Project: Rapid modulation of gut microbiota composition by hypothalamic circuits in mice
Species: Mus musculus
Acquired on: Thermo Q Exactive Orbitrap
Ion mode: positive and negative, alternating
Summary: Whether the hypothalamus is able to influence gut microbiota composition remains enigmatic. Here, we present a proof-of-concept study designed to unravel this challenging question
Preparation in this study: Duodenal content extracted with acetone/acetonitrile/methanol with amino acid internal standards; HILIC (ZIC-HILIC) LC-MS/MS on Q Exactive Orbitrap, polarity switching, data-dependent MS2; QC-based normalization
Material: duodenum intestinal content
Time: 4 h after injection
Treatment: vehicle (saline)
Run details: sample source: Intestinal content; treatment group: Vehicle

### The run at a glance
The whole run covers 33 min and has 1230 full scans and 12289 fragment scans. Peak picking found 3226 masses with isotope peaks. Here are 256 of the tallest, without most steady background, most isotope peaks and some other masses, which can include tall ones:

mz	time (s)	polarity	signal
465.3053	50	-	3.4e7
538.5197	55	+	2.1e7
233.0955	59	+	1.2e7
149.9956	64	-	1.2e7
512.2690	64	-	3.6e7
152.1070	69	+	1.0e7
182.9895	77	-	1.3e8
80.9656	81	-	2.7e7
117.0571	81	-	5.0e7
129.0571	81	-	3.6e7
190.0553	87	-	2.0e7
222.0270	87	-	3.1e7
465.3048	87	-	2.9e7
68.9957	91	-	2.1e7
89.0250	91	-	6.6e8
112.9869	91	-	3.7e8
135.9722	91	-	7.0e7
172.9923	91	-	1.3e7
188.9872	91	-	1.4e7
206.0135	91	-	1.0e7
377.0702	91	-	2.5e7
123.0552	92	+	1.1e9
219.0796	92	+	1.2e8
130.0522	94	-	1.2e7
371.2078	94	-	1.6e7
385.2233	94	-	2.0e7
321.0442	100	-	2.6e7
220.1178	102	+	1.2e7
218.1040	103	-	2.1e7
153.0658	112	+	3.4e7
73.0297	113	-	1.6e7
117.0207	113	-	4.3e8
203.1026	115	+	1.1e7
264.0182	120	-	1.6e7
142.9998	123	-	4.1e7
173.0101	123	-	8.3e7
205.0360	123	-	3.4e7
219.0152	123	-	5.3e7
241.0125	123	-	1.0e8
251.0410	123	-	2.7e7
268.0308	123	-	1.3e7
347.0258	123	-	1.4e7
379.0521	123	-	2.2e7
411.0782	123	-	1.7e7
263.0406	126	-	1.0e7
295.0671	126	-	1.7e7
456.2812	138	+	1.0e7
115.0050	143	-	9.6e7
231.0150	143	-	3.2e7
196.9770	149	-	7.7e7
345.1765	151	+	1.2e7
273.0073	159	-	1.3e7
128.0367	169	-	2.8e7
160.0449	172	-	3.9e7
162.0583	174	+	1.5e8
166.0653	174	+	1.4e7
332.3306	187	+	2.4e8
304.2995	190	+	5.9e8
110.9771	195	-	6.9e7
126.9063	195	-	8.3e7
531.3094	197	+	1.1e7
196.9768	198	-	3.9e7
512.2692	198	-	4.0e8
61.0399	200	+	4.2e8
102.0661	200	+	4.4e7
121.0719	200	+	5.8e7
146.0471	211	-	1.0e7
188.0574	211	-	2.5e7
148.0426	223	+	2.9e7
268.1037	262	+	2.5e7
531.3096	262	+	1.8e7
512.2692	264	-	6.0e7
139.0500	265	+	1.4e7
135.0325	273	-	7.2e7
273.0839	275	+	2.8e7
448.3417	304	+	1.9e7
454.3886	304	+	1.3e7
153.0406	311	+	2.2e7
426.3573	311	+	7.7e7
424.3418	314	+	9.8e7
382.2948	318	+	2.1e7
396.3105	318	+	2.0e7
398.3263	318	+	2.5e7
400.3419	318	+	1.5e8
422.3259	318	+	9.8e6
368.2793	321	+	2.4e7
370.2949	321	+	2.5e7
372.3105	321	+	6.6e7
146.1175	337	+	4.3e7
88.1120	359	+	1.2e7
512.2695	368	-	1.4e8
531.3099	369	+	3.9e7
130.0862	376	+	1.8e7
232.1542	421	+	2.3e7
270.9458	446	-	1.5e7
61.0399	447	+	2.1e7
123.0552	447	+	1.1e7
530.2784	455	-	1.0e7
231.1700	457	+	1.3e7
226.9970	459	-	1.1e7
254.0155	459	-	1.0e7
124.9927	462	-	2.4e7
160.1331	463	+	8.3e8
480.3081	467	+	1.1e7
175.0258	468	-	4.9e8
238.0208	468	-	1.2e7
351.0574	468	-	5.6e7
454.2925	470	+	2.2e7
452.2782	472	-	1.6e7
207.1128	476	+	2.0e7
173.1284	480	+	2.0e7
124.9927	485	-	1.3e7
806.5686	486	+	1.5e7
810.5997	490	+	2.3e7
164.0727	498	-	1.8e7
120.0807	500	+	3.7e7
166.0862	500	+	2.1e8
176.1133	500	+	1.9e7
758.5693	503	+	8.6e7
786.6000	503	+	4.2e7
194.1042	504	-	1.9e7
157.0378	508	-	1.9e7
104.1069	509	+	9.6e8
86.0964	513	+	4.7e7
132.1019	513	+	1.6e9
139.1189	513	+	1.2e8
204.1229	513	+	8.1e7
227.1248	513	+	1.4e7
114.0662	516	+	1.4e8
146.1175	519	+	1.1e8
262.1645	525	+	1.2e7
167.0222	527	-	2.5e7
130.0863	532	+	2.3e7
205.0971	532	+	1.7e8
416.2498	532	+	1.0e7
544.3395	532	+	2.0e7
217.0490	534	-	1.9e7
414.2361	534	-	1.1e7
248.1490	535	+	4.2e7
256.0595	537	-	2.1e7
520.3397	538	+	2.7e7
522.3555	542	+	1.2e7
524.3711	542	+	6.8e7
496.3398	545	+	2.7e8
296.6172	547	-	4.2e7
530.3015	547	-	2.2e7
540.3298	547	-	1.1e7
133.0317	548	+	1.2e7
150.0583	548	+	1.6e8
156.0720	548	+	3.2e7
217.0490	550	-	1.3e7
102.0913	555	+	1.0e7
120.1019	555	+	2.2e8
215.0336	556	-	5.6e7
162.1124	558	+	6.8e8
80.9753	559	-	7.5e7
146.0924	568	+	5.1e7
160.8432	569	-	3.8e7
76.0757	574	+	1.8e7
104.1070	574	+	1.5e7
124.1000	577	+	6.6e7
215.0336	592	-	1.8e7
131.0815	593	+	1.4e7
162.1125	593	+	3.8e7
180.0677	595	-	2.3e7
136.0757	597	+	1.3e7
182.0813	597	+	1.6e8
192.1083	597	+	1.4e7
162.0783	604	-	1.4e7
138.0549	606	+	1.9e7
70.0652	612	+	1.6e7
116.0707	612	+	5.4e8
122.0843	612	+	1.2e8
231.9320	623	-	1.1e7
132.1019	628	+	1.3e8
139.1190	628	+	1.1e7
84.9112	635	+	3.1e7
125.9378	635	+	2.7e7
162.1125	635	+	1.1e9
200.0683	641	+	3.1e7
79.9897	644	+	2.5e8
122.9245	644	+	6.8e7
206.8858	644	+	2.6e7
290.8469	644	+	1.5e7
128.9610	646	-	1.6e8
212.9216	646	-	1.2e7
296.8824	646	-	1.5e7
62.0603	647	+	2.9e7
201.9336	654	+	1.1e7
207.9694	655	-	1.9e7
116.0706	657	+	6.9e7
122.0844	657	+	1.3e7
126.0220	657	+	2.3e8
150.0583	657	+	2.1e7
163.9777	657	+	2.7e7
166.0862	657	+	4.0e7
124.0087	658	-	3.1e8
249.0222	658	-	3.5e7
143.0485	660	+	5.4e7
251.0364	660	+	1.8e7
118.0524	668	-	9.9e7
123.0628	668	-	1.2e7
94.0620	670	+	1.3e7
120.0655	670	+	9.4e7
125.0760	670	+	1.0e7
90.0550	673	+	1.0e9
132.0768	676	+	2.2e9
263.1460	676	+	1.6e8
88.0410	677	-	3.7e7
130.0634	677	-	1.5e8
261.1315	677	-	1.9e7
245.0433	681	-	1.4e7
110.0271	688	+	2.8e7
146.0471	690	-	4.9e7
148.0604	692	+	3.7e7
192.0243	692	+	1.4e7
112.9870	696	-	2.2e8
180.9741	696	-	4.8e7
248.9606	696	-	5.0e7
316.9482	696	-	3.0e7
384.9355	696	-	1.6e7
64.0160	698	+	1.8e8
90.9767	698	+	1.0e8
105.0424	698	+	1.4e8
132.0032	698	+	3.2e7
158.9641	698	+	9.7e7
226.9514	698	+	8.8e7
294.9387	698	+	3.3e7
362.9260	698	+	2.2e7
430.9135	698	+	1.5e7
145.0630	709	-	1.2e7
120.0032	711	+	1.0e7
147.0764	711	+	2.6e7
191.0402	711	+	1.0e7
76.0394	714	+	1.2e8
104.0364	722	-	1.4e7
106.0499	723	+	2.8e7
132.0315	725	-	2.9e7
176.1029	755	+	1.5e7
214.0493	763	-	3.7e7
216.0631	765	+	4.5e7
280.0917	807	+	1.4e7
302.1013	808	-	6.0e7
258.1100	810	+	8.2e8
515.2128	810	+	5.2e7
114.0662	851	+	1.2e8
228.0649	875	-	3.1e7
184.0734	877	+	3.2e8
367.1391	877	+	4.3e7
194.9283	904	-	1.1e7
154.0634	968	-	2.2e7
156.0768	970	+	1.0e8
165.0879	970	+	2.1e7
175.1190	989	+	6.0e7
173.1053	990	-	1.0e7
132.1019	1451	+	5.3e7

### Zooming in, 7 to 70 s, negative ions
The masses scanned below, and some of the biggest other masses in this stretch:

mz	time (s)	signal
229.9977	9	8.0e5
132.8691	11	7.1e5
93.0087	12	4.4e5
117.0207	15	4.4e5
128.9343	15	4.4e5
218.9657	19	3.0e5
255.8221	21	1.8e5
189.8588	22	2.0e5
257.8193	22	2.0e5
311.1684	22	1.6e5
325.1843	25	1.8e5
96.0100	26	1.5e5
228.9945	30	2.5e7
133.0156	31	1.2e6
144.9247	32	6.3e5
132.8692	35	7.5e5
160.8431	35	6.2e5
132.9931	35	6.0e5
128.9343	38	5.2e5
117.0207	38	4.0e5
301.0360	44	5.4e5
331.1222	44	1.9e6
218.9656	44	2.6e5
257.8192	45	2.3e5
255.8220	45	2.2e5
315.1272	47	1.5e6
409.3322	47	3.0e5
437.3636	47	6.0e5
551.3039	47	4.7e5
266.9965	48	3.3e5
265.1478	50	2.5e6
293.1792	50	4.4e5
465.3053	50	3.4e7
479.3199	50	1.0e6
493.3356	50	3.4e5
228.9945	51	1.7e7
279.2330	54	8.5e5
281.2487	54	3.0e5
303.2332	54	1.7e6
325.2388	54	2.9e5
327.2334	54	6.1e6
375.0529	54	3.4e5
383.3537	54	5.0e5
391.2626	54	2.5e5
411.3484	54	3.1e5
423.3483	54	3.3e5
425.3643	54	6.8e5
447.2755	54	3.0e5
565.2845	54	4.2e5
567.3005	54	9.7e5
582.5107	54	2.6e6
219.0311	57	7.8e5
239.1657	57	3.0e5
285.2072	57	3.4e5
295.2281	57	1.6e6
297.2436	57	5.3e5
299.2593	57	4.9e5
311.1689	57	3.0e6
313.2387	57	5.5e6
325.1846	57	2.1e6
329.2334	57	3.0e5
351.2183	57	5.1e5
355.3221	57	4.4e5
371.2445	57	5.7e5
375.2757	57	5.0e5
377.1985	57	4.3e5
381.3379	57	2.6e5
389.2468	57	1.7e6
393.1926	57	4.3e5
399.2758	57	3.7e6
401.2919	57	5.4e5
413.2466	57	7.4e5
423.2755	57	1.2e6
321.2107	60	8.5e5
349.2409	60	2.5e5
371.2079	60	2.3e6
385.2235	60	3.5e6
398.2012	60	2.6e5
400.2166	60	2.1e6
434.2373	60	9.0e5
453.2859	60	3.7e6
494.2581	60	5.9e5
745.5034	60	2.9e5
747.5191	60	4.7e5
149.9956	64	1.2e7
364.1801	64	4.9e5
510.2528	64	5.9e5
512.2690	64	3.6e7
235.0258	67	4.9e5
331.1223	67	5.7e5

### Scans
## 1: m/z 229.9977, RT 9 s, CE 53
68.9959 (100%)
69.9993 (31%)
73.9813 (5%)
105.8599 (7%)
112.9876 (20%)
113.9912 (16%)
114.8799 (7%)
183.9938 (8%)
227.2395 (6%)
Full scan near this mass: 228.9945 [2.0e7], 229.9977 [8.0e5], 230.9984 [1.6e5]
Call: Best ion formula, uncertain: C4H3F6O4-. The selected precursor is its M+1 isotope peak. (p = 0.61)

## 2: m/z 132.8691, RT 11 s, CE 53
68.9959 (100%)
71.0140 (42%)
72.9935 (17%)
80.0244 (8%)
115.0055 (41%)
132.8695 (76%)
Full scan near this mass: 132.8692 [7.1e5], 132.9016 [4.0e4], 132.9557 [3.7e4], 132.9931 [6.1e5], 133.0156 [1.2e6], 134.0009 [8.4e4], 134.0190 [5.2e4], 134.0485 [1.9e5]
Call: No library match. No formula scored well. The spectrum may be mixed.

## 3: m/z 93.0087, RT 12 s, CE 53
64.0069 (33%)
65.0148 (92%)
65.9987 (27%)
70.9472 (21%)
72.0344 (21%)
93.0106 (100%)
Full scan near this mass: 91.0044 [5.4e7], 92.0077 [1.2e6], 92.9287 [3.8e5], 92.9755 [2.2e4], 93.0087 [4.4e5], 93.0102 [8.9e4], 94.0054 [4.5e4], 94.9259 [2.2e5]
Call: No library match. No formula scored well. Mass differences fit CO to 65.0148. The spectrum may be mixed.

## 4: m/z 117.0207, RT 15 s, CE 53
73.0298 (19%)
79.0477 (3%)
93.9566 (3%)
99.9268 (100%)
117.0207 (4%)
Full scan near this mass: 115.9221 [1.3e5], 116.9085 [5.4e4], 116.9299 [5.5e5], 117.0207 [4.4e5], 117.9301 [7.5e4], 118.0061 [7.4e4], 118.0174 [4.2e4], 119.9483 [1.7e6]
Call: Likely inorganic or metal-containing ion. (p = 0.65) The spectrum may be mixed.

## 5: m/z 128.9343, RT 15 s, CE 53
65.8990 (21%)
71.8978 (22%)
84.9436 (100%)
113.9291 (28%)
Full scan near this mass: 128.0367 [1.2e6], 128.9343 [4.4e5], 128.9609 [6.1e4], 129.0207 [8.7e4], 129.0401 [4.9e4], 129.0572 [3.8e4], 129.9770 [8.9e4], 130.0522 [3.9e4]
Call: Likely inorganic or metal-containing ion. (p = 0.65)

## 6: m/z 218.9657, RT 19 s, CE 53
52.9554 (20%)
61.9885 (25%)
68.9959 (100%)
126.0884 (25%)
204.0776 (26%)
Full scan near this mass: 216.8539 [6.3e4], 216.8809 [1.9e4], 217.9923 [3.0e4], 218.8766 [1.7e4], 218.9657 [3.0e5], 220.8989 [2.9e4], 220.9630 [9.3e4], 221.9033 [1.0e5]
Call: Best ion formula, uncertain: C3H2ClF6O2-. This scan alone may not settle the call. (p = 0.83).
Peak assignments: 68.9959 = CF3-

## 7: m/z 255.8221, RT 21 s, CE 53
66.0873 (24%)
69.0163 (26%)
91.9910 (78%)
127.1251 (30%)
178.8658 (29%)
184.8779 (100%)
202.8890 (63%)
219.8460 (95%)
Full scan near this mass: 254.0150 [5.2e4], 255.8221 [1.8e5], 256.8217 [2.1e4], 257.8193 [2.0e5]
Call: Likely inorganic or metal-containing ion. (p = 0.80)

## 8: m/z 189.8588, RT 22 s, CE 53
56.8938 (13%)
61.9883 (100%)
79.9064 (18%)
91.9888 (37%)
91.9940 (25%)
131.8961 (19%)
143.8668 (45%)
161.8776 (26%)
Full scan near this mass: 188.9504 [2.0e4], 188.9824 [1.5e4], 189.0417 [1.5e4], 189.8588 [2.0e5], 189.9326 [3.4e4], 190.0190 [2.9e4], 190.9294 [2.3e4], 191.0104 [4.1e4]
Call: Likely inorganic or metal-containing ion. This scan alone may not settle the call. (p = 0.78)

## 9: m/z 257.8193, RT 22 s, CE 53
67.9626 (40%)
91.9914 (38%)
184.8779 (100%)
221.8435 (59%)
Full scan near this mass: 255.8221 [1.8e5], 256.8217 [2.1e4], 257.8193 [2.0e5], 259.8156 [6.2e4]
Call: Likely inorganic or metal-containing ion. (p = 0.65)

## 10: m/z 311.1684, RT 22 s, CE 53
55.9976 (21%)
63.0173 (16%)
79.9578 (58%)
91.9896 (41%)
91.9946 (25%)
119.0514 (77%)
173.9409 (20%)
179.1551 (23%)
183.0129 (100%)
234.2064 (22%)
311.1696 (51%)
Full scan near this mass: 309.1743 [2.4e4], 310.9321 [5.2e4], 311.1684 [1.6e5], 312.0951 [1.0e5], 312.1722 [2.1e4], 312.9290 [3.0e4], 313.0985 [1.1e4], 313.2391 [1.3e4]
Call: Ion C17H27O3S-, likely [M-H]- of C17H28O3S; structure open. (p = 0.93). Likely class: Benzene and substituted derivatives. This scan alone may not settle the call.
Possible structures for C17H28O3S [M-H]- (probability): 0.10 C11-LAS, CCCCCCC(CCCC)c1ccc(S(=O)(=O)O)cc1 | 0.06 4-undecan-3-ylbenzenesulfonic acid, CCCCCCCCC(CC)c1ccc(S(=O)(=O)O)cc1 | 0.05 4-undecan-6-ylbenzenesulfonic acid, CCCCCC(CCCCC)c1ccc(S(=O)(=O)O)cc1 | 0.04 4-undecan-4-ylbenzenesulfonic acid, CCCCCCCC(CCC)c1ccc(S(=O)(=O)O)cc1 (in silico) | 0.75 not listed
Peak assignments: 183.0129 = C8H7O3S- | 311.1696 = C17H27O3S- (precursor)

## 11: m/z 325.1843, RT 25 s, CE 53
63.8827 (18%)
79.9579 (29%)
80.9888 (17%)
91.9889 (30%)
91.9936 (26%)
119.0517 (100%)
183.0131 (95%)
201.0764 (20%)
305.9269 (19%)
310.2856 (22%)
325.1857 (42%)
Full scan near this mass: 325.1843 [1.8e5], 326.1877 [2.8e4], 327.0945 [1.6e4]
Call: Ion formula C18H29O3S-; adduct and structure open. This scan alone may not settle the call.

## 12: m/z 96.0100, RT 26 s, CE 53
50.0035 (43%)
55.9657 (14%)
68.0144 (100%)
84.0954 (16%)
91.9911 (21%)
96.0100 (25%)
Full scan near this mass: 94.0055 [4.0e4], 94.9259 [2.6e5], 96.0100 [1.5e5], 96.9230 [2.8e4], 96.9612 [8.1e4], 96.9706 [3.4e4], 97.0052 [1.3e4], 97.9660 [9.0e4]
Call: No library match. No formula scored well. Mass differences fit CO to 68.0144, CH2O2 to 50.0035. Fragments with one fitting formula: 68.0144 C3H2NO-.

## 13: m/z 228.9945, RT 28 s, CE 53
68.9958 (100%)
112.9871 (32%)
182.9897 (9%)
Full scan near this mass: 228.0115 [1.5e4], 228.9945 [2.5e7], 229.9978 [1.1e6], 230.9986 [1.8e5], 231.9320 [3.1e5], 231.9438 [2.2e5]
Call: Best ion formula, uncertain: C4H3F6O4-. (p = 0.84).
Peak assignments: 68.9958 = CF3- | 182.9897 = C3HF6O2- loss of CH2O2

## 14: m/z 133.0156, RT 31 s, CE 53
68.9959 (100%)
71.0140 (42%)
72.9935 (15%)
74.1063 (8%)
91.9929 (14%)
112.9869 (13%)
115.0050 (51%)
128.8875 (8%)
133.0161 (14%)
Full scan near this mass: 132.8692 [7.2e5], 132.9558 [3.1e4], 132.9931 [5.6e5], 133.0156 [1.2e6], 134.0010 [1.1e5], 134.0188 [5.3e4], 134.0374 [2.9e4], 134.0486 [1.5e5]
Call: Best ion formula, uncertain: C5HN4O-. This scan alone may not settle the call. The spectrum may be mixed.

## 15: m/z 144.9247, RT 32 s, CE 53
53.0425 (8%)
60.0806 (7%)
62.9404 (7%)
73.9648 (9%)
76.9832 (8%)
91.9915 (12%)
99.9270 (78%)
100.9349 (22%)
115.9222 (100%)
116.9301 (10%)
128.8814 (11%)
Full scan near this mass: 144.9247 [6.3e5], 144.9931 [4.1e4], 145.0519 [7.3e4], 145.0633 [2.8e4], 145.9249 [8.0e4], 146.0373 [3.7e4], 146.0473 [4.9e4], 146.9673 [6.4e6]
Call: Likely inorganic or metal-containing ion. (p = 0.80)

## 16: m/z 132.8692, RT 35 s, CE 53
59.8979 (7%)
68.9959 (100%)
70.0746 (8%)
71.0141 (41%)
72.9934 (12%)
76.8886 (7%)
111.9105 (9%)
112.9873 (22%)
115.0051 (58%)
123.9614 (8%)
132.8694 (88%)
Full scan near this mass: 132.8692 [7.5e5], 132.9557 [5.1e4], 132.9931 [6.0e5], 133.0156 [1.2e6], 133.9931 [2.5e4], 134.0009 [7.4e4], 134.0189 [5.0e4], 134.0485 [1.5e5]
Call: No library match. No formula scored well. The spectrum may be mixed.

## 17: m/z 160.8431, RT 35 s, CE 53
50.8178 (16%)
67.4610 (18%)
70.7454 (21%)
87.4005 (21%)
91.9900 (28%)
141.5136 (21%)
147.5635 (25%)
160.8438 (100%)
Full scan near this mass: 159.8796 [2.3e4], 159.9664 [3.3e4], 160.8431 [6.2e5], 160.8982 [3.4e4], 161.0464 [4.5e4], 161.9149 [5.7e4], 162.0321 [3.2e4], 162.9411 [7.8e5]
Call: Likely inorganic or metal-containing ion. This scan alone may not settle the call. (p = 0.78)

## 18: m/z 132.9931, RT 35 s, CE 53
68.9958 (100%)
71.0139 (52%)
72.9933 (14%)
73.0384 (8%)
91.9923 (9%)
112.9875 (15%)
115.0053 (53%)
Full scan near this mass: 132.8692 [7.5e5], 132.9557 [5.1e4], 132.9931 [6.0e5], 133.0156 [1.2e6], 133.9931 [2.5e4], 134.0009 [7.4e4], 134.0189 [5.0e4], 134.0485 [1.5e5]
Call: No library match. No formula scored well. Fragments with one fitting formula: 71.0139 C3H3O2-. The spectrum may be mixed.

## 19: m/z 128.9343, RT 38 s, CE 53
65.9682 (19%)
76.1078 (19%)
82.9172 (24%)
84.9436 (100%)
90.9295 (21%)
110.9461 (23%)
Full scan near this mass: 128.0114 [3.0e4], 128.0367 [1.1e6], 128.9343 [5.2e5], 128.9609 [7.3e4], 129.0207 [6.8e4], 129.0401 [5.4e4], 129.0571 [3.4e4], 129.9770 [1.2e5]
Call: Likely inorganic or metal-containing ion. (p = 0.65)

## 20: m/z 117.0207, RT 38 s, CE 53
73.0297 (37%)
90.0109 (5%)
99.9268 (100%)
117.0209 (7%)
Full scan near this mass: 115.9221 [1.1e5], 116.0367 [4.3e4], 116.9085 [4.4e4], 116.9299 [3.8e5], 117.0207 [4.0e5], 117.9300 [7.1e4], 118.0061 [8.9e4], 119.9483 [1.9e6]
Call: Likely inorganic or metal-containing ion. (p = 0.80) The spectrum may be mixed.

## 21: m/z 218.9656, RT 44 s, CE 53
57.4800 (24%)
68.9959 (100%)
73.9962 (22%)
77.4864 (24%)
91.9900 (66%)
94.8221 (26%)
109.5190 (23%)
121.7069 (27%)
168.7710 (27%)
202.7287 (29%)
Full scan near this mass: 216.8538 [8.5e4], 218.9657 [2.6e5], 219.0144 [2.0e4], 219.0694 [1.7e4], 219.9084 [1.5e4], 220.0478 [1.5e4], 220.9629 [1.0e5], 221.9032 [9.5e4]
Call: Best ion formula, uncertain: C3H2ClF6O2-. This scan alone may not settle the call. Some main peaks are unassigned, so the spectrum may be mixed.

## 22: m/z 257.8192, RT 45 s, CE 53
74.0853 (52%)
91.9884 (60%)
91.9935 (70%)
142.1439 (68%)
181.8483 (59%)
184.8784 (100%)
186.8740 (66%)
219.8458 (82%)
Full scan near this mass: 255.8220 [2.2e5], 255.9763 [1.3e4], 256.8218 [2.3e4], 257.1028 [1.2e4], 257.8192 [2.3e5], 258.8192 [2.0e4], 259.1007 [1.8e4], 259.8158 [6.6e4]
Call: Likely inorganic or metal-containing ion. This scan alone may not settle the call. (p = 0.78)

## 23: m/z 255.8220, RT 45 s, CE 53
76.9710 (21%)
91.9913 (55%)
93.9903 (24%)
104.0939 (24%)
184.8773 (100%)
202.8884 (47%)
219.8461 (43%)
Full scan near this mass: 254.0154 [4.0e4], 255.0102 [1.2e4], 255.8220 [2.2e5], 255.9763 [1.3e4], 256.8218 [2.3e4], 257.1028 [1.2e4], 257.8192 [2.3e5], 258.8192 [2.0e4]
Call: Likely inorganic or metal-containing ion. (p = 0.80)

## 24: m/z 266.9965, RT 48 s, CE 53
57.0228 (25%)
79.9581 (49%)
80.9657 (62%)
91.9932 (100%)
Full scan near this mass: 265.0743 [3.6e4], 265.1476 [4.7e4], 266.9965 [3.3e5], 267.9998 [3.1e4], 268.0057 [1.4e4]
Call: Likely inorganic or metal-containing ion. This scan alone may not settle the call. (p = 0.78)

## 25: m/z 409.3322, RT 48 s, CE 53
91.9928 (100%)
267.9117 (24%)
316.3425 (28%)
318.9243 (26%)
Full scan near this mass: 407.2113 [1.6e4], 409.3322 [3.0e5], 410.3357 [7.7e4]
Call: Best ion formula, uncertain: C25H45O4-. This scan alone may not settle the call. Some main peaks are unassigned, so the spectrum may be mixed.

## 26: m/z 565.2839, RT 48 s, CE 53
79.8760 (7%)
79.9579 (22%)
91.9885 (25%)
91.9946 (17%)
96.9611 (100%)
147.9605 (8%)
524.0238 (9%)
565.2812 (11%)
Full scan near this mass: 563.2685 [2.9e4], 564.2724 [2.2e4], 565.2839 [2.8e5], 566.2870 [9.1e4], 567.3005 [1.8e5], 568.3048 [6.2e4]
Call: Best ion formula, uncertain: C30H45O8S-. (p = 0.59).
Peak assignments: 96.9611 = HO4S- | 565.2812 = C30H45O8S- (precursor)

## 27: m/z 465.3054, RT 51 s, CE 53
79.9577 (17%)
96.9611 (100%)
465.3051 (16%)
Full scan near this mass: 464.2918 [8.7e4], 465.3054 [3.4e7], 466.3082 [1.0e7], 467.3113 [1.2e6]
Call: Likely cholesterol sulfate, CC(C)CCCC(C)C1CCC2C3CC=C4CC(OS(=O)(=O)O)CCC4(C)C3CCC12C or a close isomer (C27H46O4S, [M-H]-). (p = 0.76). Likely class: Steroids and steroid derivatives. This scan alone may not settle the call.
Possible structures for C27H46O4S [M-H]- (probability): 0.38 cholesterol sulfate, CC(C)CCCC(C)C1CCC2C3CC=C4CC(OS(=O)(=O)O)CCC4(C)C3CCC12C | 0.11 5a-cholest-7-en-3b-ol sulfate, CC(C)CCCC(C)C1CCC2C3=CCC4CC(OS(=O)(=O)O)CCC4(C)C3CCC21C | 0.51 not listed
Peak assignments: 96.9611 = HO4S- | 465.3051 = C27H45O4S- (precursor)

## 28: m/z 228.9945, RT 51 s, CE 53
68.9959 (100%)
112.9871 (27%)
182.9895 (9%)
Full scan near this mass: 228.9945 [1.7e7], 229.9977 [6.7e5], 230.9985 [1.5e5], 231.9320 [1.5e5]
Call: Best ion formula, uncertain: C4H3F6O4-. (p = 0.84).
Peak assignments: 68.9959 = CF3- | 182.9895 = C3HF6O2- loss of CH2O2

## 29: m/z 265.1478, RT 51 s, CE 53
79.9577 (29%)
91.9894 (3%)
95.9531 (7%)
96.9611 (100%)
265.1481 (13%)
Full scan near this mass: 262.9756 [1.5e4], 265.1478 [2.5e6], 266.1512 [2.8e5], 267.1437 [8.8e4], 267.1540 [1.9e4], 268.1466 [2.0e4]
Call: Likely inorganic or metal-containing ion. This scan alone may not settle the call. (p = 0.78)

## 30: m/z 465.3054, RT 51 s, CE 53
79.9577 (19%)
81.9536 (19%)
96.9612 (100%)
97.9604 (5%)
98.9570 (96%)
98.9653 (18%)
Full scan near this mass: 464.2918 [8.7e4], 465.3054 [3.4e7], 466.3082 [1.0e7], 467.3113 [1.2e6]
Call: [M-H]- of C27H46O4S; best candidate, uncertain: cholesterol sulfate, CC(C)CCCC(C)C1CCC2C3CC=C4CC(OS(=O)(=O)O)CCC4(C)C3CCC12C. Some main peaks are unassigned, so the spectrum may be mixed.

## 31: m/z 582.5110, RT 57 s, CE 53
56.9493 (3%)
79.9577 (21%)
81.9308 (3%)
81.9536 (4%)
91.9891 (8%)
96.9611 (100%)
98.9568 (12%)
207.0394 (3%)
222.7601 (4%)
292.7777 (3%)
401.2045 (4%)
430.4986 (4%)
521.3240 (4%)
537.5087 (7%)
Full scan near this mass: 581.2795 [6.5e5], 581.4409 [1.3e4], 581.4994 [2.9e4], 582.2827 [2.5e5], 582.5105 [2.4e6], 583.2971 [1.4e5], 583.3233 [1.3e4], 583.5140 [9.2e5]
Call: Likely inorganic or metal-containing ion. (p = 0.80)

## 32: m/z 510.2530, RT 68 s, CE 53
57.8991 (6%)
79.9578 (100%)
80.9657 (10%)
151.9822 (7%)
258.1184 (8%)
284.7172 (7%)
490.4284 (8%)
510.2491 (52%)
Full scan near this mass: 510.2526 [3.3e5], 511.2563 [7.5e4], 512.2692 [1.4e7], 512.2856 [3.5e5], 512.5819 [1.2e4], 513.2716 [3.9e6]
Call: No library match. Tentative formulas, best first: C18H46N3O7P2S- 0.17.

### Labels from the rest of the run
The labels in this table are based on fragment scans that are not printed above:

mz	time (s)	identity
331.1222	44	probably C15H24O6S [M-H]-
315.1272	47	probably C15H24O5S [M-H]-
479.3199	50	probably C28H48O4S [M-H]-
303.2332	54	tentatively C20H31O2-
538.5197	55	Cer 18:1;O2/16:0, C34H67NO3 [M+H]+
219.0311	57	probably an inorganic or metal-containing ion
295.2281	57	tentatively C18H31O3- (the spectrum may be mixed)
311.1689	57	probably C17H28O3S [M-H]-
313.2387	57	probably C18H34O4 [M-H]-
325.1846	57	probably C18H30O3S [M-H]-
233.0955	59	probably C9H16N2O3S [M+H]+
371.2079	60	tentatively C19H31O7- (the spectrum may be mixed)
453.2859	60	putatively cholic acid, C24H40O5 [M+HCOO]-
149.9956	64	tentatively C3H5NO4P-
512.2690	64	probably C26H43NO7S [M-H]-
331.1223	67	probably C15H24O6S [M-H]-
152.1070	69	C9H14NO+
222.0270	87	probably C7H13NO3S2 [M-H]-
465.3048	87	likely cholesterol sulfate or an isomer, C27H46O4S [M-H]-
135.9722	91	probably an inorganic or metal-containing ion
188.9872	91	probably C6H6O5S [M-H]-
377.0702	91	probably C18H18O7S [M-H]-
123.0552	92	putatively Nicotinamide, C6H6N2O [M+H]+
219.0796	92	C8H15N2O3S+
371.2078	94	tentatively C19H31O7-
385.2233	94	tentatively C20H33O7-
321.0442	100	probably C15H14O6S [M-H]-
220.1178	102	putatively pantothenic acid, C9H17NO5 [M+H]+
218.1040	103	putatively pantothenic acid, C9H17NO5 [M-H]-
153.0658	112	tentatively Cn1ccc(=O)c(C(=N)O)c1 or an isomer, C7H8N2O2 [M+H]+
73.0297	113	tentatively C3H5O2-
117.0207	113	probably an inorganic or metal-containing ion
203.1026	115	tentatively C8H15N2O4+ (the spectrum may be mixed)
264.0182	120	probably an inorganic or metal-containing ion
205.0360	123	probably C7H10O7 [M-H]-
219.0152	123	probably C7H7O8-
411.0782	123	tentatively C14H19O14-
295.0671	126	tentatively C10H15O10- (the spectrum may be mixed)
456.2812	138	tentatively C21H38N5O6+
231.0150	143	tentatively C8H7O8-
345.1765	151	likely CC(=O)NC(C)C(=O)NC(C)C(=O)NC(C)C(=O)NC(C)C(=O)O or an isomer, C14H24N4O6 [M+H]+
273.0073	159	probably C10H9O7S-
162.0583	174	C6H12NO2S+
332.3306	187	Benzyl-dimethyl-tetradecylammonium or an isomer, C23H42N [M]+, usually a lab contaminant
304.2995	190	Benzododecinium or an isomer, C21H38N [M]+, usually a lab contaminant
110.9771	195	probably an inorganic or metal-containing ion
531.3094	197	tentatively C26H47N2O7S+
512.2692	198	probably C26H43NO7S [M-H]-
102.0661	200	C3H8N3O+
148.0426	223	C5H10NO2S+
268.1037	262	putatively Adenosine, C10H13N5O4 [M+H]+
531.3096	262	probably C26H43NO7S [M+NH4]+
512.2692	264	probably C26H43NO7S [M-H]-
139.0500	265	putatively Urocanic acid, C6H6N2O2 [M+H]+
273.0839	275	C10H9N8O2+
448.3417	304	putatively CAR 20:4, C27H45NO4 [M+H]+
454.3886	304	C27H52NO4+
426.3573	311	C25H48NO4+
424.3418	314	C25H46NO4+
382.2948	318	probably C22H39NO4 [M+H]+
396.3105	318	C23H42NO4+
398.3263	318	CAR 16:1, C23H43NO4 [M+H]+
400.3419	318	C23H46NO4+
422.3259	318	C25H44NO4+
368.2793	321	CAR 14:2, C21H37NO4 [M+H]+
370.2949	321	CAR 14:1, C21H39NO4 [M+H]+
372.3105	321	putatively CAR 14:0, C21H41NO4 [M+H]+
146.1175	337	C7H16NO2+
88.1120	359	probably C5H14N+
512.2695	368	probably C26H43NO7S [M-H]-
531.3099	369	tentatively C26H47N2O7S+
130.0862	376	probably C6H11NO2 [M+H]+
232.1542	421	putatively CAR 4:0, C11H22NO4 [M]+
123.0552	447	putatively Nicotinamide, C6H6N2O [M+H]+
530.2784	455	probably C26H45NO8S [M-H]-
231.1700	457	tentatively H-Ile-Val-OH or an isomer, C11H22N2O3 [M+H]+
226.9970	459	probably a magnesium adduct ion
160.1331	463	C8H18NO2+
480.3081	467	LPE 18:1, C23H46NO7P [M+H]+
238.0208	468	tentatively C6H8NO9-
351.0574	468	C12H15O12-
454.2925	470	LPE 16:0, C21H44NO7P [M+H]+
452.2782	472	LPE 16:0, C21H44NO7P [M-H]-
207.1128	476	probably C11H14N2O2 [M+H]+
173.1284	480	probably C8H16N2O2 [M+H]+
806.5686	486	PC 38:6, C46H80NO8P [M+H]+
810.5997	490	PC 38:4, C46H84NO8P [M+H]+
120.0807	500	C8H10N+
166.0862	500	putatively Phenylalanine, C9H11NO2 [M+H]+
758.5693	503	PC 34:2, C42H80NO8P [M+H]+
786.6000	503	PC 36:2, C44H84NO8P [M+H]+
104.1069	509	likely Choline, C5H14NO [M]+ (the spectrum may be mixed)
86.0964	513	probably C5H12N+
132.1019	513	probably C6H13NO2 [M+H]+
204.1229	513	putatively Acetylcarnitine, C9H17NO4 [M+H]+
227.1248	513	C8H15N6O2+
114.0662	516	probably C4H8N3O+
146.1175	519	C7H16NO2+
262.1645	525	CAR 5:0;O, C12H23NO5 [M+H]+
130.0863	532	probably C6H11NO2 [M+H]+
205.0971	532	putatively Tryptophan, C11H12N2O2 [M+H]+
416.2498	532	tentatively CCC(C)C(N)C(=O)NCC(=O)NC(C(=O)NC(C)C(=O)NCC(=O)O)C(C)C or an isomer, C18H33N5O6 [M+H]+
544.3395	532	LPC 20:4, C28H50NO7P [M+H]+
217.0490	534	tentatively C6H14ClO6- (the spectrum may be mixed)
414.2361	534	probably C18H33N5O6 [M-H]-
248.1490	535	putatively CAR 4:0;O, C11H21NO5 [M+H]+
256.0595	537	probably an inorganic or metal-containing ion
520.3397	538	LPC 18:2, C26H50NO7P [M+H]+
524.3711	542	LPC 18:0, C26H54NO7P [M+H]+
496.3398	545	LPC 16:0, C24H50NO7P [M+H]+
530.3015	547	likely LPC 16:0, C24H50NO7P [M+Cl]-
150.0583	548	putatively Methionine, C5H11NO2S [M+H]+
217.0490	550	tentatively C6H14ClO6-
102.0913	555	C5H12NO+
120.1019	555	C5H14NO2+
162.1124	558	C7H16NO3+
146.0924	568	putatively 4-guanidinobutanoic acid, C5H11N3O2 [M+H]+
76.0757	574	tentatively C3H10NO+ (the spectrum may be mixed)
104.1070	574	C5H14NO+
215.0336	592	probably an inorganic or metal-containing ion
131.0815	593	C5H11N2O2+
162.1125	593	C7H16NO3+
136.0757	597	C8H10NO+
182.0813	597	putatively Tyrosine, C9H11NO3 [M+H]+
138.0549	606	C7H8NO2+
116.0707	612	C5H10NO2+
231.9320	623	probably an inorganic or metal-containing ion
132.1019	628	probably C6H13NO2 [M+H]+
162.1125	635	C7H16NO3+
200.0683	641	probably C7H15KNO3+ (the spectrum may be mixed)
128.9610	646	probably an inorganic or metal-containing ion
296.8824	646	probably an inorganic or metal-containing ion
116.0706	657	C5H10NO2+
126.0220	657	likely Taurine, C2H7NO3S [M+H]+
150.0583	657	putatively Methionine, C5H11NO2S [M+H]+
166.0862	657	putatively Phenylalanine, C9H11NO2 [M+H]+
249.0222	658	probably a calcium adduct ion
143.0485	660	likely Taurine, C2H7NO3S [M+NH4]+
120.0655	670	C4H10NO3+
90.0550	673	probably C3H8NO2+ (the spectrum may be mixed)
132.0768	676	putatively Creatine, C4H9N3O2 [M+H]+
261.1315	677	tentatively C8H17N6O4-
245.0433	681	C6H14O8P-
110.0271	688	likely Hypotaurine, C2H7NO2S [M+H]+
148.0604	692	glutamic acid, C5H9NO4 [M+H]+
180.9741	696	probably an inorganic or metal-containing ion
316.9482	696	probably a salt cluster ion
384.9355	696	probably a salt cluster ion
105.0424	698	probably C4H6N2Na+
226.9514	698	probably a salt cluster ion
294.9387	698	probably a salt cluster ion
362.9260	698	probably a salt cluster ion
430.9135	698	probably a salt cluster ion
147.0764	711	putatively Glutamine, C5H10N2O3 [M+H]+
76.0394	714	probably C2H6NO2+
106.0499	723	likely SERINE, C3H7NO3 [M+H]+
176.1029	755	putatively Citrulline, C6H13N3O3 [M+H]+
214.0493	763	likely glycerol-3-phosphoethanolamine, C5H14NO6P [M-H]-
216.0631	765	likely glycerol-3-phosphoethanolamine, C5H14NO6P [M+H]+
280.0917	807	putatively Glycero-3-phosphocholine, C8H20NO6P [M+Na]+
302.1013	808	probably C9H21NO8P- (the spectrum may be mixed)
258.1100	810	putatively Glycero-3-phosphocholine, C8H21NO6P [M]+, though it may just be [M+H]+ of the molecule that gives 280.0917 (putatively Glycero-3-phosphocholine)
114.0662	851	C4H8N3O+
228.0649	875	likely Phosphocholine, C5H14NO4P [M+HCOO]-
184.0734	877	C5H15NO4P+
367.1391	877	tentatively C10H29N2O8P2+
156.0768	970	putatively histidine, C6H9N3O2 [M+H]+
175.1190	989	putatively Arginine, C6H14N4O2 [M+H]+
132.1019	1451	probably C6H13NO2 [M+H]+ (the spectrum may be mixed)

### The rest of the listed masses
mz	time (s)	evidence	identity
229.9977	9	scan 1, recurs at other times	perhaps an isotope peak of C4H3F6O4- (perhaps background, or a peak's tail)
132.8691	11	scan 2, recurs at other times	unassigned (perhaps background, or a peak's tail)
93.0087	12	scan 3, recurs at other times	unassigned (perhaps background, or a peak's tail)
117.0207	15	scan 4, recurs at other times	probably an inorganic or metal-containing ion (perhaps background, or a peak's tail)
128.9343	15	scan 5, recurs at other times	probably an inorganic or metal-containing ion (perhaps background, or a peak's tail)
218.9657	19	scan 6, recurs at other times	tentatively C3H2ClF6O2- (perhaps background, or a peak's tail)
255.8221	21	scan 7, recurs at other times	probably an inorganic or metal-containing ion (perhaps background, or a peak's tail)
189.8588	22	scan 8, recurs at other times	probably an inorganic or metal-containing ion (perhaps background, or a peak's tail)
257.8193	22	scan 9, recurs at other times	probably an inorganic or metal-containing ion (perhaps background, or a peak's tail)
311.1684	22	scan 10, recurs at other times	probably C17H28O3S [M-H]- (perhaps background, or a peak's tail)
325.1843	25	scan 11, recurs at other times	probably C18H29O3S- (perhaps background, or a peak's tail)
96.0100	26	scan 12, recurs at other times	unassigned (perhaps background, or a peak's tail)
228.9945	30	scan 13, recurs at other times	tentatively C4H3F6O4- (perhaps background, or a peak's tail)
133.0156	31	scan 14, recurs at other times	tentatively C5HN4O- (the spectrum may be mixed) (perhaps background, or a peak's tail)
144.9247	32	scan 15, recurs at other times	probably an inorganic or metal-containing ion (perhaps background, or a peak's tail)
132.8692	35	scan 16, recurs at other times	unassigned (perhaps background, or a peak's tail)
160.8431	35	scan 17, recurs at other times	probably an inorganic or metal-containing ion (perhaps background, or a peak's tail)
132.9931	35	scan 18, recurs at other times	unassigned (perhaps background, or a peak's tail)
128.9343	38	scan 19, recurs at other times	probably an inorganic or metal-containing ion (perhaps background, or a peak's tail)
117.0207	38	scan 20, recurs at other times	probably an inorganic or metal-containing ion (perhaps background, or a peak's tail)
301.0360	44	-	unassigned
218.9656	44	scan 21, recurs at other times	tentatively C3H2ClF6O2- (the spectrum may be mixed) (perhaps background, or a peak's tail)
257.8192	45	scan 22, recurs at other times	probably an inorganic or metal-containing ion (perhaps background, or a peak's tail)
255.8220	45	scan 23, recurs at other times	probably an inorganic or metal-containing ion (perhaps background, or a peak's tail)
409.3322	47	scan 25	tentatively C25H45O4- (the spectrum may be mixed)
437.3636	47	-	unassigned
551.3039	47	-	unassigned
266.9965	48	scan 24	probably an inorganic or metal-containing ion
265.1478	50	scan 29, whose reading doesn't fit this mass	unassigned
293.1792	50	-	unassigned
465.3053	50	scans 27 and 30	likely cholesterol sulfate or an isomer, C27H46O4S [M-H]-
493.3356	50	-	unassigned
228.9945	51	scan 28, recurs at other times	tentatively C4H3F6O4- (perhaps background, or a peak's tail)
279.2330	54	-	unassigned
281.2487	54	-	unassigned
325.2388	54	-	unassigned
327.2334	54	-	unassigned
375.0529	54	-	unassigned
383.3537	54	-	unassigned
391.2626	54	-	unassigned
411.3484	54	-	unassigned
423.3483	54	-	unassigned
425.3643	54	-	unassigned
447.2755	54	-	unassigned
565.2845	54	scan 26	tentatively C30H45O8S-
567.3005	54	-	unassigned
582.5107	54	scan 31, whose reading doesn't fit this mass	unassigned
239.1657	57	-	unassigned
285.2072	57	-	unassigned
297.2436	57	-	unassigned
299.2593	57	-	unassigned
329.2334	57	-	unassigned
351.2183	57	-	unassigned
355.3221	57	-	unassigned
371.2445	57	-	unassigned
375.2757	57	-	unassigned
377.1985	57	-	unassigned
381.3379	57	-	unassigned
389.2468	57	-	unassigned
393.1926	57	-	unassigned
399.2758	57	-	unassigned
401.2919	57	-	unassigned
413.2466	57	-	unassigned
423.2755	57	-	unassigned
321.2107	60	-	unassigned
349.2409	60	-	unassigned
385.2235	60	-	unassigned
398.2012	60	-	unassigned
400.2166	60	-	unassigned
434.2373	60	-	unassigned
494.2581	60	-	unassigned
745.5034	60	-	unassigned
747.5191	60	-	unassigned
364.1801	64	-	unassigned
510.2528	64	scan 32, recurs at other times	unassigned (perhaps background, or a peak's tail)
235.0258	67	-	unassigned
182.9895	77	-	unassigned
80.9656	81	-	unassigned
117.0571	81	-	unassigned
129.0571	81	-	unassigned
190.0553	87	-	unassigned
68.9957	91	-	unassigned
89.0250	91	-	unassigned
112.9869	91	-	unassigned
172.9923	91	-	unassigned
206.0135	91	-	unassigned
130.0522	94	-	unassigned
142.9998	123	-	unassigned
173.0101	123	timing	probably [M-H]- of the molecule that gives 219.0152 (C6H6O6)
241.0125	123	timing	probably [M+Cl]- of the molecule that gives 205.0360 (C7H10O7)
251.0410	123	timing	probably [M+HCOO]- of the molecule that gives 205.0360 (C7H10O7)
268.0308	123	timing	probably [M+NO3]- of the molecule that gives 205.0360 (C7H10O7)
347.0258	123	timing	probably [2M-H]- of the molecule that gives 219.0152 (C6H6O6)
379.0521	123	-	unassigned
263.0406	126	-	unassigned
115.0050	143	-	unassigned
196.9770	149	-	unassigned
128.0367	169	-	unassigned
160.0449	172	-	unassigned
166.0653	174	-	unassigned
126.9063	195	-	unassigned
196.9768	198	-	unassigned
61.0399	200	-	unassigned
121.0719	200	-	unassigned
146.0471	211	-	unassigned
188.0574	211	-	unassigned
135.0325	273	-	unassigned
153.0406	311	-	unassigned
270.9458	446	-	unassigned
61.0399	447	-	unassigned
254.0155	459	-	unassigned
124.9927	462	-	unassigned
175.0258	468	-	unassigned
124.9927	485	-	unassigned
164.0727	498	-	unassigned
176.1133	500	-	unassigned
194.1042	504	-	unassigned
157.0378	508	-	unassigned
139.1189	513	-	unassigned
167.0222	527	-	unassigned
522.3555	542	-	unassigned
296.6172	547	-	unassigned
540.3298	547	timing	probably [M+HCOO]- of the molecule that gives 530.3015 (likely LPC 16:0)
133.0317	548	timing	probably [M+H-NH3]+ of the molecule that gives 150.0583 (putatively Methionine)
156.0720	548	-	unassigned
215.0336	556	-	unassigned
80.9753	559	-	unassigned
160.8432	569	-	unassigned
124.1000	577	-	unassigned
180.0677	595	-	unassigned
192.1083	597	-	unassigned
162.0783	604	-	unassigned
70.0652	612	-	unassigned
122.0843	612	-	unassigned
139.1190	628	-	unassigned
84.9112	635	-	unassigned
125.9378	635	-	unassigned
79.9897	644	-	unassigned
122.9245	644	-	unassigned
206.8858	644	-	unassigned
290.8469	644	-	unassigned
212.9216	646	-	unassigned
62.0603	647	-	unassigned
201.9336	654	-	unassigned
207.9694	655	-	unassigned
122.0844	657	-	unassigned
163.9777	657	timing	probably [M+K]+ of the molecule that gives 126.0220 (likely Taurine)
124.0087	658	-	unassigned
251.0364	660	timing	probably [2M+H]+ of the molecule that gives 143.0485 (likely Taurine)
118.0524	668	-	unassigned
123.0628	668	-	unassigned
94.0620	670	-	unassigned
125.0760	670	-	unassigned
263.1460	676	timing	probably [2M+H]+ of the molecule that gives 132.0768 (putatively Creatine)
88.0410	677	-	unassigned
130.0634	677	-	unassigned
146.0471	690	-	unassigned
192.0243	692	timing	probably [M+2Na-H]+ of the molecule that gives 148.0604 (glutamic acid)
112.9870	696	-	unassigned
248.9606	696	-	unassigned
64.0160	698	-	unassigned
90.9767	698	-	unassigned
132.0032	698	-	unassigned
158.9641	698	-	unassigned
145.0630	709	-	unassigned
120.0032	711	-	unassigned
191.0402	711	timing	probably [M+2Na-H]+ of the molecule that gives 147.0764 (putatively Glutamine)
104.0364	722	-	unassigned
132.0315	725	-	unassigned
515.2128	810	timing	probably [2M+H]+ of the molecule that gives 280.0917 (putatively Glycero-3-phosphocholine)
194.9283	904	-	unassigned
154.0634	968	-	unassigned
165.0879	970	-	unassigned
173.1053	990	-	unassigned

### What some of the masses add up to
- At 123 s, 4 masses probably come from one molecule, C7H10O7: 205.0360 [M-H]-, 251.0410 [M+HCOO]-, 241.0125 [M+Cl]- and 268.0308 [M+NO3]-.
- At 123 s, 3 masses probably come from one molecule, C6H6O6: 219.0152 [M+HCOO]-, 173.0101 [M-H]- and 347.0258 [2M-H]-.
- At 547 s, 2 masses probably come from one molecule, likely LPC 16:0 (C24H50NO7P): 530.3015 [M+Cl]- and 540.3298 [M+HCOO]-.
- At 548 s, 2 masses probably come from one molecule, putatively Methionine (C5H11NO2S): 150.0583 [M+H]+ and 133.0317 [M+H-NH3]+.
- At 657 s, 2 masses probably come from one molecule, likely Taurine (C2H7NO3S): 126.0220 [M+H]+ and 163.9777 [M+K]+.
- At 660 s, 2 masses probably come from one molecule, likely Taurine (C2H7NO3S): 143.0485 [M+NH4]+ and 251.0364 [2M+H]+.
- At 676 s, 2 masses probably come from one molecule, putatively Creatine (C4H9N3O2): 132.0768 [M+H]+ and 263.1460 [2M+H]+.
- At 692 s, 2 masses probably come from one molecule, glutamic acid (C5H9NO4): 148.0604 [M+H]+ and 192.0243 [M+2Na-H]+.
- At 711 s, 2 masses probably come from one molecule, putatively Glutamine (C5H10N2O3): 147.0764 [M+H]+ and 191.0402 [M+2Na-H]+.
- At 807 s, 2 masses probably come from one molecule, putatively Glycero-3-phosphocholine (C8H20NO6P): 280.0917 [M+Na]+ and 515.2128 [2M+H]+.